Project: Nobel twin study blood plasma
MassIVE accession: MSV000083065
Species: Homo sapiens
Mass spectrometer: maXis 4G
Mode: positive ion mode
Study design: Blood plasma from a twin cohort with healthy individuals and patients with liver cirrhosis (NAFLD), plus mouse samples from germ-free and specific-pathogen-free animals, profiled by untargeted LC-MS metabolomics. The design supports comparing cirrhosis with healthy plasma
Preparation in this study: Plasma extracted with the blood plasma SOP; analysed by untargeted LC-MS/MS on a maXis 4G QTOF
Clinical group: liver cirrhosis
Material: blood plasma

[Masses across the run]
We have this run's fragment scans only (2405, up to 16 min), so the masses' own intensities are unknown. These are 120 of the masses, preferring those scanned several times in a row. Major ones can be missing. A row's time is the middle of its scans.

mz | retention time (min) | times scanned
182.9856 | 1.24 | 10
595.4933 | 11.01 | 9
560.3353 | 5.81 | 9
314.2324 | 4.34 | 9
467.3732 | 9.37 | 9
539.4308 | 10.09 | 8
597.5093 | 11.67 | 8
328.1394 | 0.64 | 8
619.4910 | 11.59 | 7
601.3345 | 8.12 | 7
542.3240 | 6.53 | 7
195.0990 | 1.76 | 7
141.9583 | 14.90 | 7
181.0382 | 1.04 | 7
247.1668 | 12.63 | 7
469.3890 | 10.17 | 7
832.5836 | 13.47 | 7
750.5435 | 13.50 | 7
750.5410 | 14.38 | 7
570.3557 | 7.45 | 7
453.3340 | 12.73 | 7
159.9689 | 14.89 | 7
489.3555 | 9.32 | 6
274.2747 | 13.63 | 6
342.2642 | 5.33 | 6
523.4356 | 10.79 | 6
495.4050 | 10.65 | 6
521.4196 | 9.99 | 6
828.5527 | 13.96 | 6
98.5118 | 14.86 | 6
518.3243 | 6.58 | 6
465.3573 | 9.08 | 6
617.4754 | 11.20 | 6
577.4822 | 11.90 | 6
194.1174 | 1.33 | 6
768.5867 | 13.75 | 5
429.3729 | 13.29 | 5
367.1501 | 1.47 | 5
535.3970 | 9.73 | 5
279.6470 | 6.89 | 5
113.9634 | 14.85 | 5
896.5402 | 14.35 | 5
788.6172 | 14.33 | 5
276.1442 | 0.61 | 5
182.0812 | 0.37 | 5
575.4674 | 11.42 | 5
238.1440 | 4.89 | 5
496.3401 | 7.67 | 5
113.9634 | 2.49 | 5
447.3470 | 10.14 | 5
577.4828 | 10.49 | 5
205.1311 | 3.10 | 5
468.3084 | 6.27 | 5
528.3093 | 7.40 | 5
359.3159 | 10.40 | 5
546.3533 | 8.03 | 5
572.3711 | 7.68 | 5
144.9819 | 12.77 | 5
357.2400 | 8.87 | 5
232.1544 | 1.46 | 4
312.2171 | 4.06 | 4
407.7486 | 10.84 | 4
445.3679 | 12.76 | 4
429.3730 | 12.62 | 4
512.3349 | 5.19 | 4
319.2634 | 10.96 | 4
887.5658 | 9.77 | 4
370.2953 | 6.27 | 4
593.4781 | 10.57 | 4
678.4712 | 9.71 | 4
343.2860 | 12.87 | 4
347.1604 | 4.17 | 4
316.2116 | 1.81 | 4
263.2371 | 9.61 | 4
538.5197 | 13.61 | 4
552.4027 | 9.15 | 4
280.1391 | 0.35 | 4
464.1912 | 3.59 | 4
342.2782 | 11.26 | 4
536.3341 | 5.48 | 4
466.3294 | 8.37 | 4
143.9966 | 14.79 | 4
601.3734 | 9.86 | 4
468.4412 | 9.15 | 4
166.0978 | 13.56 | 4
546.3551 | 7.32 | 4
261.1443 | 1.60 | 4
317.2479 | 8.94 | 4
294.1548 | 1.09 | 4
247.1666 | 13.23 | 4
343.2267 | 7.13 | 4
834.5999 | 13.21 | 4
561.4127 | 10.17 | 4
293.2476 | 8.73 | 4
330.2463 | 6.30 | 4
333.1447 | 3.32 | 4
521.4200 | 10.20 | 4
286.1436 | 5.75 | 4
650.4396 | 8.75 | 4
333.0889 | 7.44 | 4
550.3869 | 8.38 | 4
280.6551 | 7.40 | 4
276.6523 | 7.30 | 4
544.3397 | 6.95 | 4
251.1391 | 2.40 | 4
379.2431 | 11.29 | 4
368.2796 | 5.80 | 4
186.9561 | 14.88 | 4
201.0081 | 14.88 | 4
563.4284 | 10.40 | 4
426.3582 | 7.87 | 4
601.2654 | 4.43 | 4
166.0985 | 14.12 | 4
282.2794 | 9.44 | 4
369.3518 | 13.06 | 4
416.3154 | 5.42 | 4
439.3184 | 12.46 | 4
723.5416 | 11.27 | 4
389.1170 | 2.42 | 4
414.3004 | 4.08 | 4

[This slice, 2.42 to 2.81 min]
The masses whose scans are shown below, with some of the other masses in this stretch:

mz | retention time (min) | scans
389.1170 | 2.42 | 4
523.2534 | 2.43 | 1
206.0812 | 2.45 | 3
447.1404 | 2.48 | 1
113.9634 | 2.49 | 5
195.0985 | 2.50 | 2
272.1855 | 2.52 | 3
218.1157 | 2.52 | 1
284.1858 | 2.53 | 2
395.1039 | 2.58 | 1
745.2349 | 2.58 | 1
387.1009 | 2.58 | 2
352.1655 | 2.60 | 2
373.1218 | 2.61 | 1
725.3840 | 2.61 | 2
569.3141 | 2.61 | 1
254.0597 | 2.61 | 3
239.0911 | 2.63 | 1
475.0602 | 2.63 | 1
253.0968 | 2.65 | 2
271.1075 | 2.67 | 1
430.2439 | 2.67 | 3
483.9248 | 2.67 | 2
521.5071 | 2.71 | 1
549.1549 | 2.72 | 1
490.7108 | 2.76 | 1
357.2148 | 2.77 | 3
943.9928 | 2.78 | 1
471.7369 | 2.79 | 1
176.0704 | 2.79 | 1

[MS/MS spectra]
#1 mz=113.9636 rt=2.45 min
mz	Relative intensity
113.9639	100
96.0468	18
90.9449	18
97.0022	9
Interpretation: Likely inorganic or metal-containing ion. A better scan would help confirm this.

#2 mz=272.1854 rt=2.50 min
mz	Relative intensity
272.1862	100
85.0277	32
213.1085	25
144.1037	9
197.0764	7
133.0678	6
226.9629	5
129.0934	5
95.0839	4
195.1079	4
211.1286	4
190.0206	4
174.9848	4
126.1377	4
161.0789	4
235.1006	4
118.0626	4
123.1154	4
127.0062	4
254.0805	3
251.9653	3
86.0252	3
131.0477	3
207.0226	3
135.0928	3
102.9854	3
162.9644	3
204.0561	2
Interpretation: Best ion formula, uncertain: C14H26NO4+.

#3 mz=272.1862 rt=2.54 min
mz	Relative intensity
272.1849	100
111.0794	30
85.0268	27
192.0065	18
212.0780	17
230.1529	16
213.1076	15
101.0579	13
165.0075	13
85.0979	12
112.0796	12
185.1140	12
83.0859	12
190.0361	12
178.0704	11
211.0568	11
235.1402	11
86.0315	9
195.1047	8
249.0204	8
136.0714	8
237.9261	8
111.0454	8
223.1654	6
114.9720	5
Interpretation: Best ion formula, uncertain: C14H26NO4+. A better scan would help confirm this.

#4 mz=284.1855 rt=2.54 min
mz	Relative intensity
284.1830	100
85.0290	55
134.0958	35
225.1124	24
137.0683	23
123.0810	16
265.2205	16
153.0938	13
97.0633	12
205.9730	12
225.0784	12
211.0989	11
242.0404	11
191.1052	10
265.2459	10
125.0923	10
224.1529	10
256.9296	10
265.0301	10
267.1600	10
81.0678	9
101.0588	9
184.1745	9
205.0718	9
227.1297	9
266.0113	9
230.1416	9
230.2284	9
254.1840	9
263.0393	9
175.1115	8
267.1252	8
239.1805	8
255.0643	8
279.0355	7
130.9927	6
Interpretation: Precursor loses C3H9N to 225.1124. Fragments with one fitting formula: 134.0958 C9H12N+.

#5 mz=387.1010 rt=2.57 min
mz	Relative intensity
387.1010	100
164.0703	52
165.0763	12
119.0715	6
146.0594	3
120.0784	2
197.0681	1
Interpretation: Tentatively O=C(O)Cc1ccc(CCOc2ccc(CC3SC(=O)NC3=O)cc2)nc1 (C19H18N2O5S, [M+H]+).
Possible structures for C19H18N2O5S [M+H]+ (probability): 0.65 O=C(O)Cc1ccc(CCOc2ccc(CC3SC(=O)NC3=O)cc2)nc1 | 0.35 other
Annotated peaks: m/z 146.0594 C9H8NO+ | m/z 164.0703 C9H10NO2+ | m/z 387.1010 C19H19N2O5S+ (precursor)

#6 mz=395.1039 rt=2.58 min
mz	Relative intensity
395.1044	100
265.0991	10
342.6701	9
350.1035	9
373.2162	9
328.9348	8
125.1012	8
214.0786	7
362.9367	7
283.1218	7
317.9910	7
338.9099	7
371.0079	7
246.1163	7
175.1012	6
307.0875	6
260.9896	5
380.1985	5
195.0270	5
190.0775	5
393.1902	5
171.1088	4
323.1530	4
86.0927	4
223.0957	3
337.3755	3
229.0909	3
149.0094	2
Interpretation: Composition C19H20N2NaO4S+; not identified further. Another ion of the same compound would help confirm this.

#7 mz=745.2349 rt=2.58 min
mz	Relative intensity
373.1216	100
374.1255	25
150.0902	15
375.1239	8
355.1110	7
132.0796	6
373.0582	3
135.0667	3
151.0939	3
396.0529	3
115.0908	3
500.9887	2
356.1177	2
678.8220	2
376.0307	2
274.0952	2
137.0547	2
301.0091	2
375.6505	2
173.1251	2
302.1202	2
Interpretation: The ion at 373.1216 would be the monomer if this is a proton-bound dimer. Formula candidates: C37H37N4O13+, score 0.09.

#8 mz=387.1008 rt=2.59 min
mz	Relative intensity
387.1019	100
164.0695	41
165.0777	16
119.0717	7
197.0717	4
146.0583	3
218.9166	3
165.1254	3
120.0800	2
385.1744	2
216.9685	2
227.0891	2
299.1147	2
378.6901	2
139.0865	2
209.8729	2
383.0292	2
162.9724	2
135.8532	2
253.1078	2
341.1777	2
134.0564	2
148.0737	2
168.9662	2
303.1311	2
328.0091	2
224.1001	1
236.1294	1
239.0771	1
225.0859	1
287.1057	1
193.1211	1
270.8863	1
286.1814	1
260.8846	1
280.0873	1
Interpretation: Ion C19H19N2O5S+, likely [M+H]+ of C19H18N2O5S; structure open.
Possible structures for C19H18N2O5S [M+H]+ (probability): 0.24 O=C(O)Cc1ccc(CCOc2ccc(CC3SC(=O)NC3=O)cc2)nc1 | 0.23 O=C(O)Cc1ccc(CCOc2ccc(Cc3sc(=O)[nH]c3O)cc2)nc1 | 0.53 other
Annotated peaks: m/z 120.0800 C8H10N+ | m/z 139.0865 C7H11N2O+ | m/z 164.0695 C9H10NO2+ | m/z 165.0777 C9H11NO2+• | m/z 227.0891 C15H15S+ loss of C4H4N2O5 | m/z 387.1019 C19H19N2O5S+ (precursor)

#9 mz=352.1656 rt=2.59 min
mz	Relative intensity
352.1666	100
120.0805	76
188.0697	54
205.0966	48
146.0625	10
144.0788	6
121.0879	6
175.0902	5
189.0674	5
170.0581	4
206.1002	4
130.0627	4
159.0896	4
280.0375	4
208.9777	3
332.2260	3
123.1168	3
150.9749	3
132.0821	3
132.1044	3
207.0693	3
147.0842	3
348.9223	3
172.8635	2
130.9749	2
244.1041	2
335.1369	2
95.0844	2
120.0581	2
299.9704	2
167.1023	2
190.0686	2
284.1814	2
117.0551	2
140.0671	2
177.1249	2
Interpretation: [M+H]+ of C20H21N3O3: H-phe-trp-oh, NC(Cc1ccccc1)C(=O)NC(Cc1c[nH]c2ccccc12)C(=O)O, or an isomer much like it.
Possible structures for C20H21N3O3 [M+H]+ (probability): 0.47 H-phe-trp-oh, NC(Cc1ccccc1)C(=O)NC(Cc1c[nH]c2ccccc12)C(=O)O | 0.53 other
Annotated peaks: m/z 120.0805 C8H10N+ | m/z 188.0697 C11H10NO2+ loss of C9H12N2O | m/z 205.0966 C11H13N2O2+ loss of C9H9NO | m/z 352.1666 C20H22N3O3+ (precursor)

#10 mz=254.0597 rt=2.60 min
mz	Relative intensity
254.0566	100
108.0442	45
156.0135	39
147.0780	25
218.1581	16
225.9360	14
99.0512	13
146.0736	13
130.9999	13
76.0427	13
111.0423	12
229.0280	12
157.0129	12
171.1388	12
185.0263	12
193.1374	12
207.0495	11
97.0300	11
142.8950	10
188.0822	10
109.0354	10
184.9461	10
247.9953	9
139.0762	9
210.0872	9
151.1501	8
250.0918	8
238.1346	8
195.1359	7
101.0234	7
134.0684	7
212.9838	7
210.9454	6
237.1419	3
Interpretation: Fragments with one fitting formula: 108.0442 C6H6NO+, 101.0234 C4H5O3+.

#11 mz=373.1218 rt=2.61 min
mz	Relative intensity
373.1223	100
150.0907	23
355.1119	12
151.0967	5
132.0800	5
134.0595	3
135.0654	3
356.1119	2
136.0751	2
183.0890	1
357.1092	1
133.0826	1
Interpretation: Composition C19H21N2O4S+; not identified further.
Annotated peaks: m/z 132.0800 C9H10N+ | m/z 134.0595 C8H8NO+ | m/z 135.0654 C5H11O4+ | m/z 136.0751 C8H10NO+ | m/z 150.0907 C9H12NO+ | m/z 373.1223 C19H21N2O4S+ (precursor)

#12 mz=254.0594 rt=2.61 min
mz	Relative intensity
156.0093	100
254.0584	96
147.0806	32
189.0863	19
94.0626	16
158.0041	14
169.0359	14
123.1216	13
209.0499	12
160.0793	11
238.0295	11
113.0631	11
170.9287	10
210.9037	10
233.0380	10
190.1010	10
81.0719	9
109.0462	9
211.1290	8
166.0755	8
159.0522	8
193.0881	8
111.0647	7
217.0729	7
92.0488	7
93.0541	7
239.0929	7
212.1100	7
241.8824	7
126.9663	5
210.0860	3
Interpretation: Ion C10H12N3O3S+, likely [M+H]+ of C10H11N3O3S; structure open.

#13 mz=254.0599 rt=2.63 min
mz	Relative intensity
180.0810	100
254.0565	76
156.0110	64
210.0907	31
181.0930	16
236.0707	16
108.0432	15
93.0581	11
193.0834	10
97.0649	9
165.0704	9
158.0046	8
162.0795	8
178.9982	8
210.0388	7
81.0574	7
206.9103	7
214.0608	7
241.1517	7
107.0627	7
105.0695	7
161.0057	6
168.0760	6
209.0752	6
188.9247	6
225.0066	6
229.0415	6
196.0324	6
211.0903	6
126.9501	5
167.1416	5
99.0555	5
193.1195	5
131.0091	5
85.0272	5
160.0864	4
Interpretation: Fragments with one fitting formula: 168.0760 C7H10N3O2+, 105.0695 C8H9+, 99.0555 C4H7N2O+, 97.0649 C6H9O+.

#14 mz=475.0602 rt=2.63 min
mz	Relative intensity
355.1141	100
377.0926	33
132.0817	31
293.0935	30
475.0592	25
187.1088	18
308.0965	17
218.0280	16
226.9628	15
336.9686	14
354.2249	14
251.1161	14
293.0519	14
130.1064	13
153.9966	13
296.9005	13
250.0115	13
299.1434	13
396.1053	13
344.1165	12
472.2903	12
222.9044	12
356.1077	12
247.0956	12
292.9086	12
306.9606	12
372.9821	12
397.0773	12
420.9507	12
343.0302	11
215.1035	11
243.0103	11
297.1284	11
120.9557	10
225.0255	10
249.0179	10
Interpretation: Best ion formula, uncertain: C19H20N2NaO7S2+.
Annotated peaks: m/z 187.1088 C11H16NaO+ | m/z 215.1035 C12H16NaO2+ | m/z 218.0280 C6H13NNaO2S2+ | m/z 225.0255 C7H13O4S2+ | m/z 247.0956 C14H15O4+ | m/z 293.0519 C14H10N2NaO4+ loss of C5H10O3S2 | m/z 336.9686 C11H8NNaO6S2+• | m/z 343.0302 C14H15O6S2+ loss of C5H5N2NaO | m/z 355.1141 C18H20NaO6+ loss of CN2OS2 | m/z 372.9821 C17H9O6S2+ | m/z 377.0926 C19H18N2NaO3S+ loss of H2O4S | m/z 396.1053 C19H19NNaO7+ loss of HNS2 | m/z 475.0592 C19H20N2NaO7S2+ (precursor)

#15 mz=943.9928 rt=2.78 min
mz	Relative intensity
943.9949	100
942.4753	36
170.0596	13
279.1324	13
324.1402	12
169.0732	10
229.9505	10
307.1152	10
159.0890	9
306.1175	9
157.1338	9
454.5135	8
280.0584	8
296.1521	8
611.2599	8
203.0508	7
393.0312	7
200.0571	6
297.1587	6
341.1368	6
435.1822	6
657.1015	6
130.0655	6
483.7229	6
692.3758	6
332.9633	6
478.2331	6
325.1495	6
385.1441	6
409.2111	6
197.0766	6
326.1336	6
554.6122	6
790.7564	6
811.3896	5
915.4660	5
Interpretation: Fragments with one fitting formula: 157.1338 C8H17N2O+, 130.0655 C9H8N+. Possible markers: 130.0655 (indole methylene).

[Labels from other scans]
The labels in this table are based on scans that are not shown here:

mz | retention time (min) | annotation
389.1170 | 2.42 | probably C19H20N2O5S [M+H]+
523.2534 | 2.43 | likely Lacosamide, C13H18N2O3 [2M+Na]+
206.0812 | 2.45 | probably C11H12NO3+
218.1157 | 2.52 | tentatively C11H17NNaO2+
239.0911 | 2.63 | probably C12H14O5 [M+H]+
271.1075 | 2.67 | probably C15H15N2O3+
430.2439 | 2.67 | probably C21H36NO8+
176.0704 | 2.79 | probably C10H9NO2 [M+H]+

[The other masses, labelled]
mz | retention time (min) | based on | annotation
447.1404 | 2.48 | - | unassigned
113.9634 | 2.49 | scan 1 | probably an inorganic or metal-containing ion
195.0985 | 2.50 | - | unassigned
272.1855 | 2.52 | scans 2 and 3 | tentatively C14H26NO4+
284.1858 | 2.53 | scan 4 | unassigned
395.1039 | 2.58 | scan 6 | probably C19H20N2NaO4S+
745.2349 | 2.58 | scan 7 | unassigned
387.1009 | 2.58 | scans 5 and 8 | tentatively O=C(O)Cc1ccc(CCOc2ccc(CC3SC(=O)NC3=O)cc2)nc1, C19H18N2O5S [M+H]+
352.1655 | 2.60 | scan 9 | H-phe-trp-oh or an isomer, C20H21N3O3 [M+H]+
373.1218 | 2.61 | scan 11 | C19H21N2O4S+
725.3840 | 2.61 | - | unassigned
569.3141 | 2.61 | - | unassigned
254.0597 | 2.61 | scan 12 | probably C10H11N3O3S [M+H]+
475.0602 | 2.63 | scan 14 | tentatively C19H20N2NaO7S2+
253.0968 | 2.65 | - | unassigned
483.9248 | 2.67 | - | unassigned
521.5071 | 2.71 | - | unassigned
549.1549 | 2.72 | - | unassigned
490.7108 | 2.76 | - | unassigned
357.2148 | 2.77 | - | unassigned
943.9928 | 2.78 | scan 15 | unassigned
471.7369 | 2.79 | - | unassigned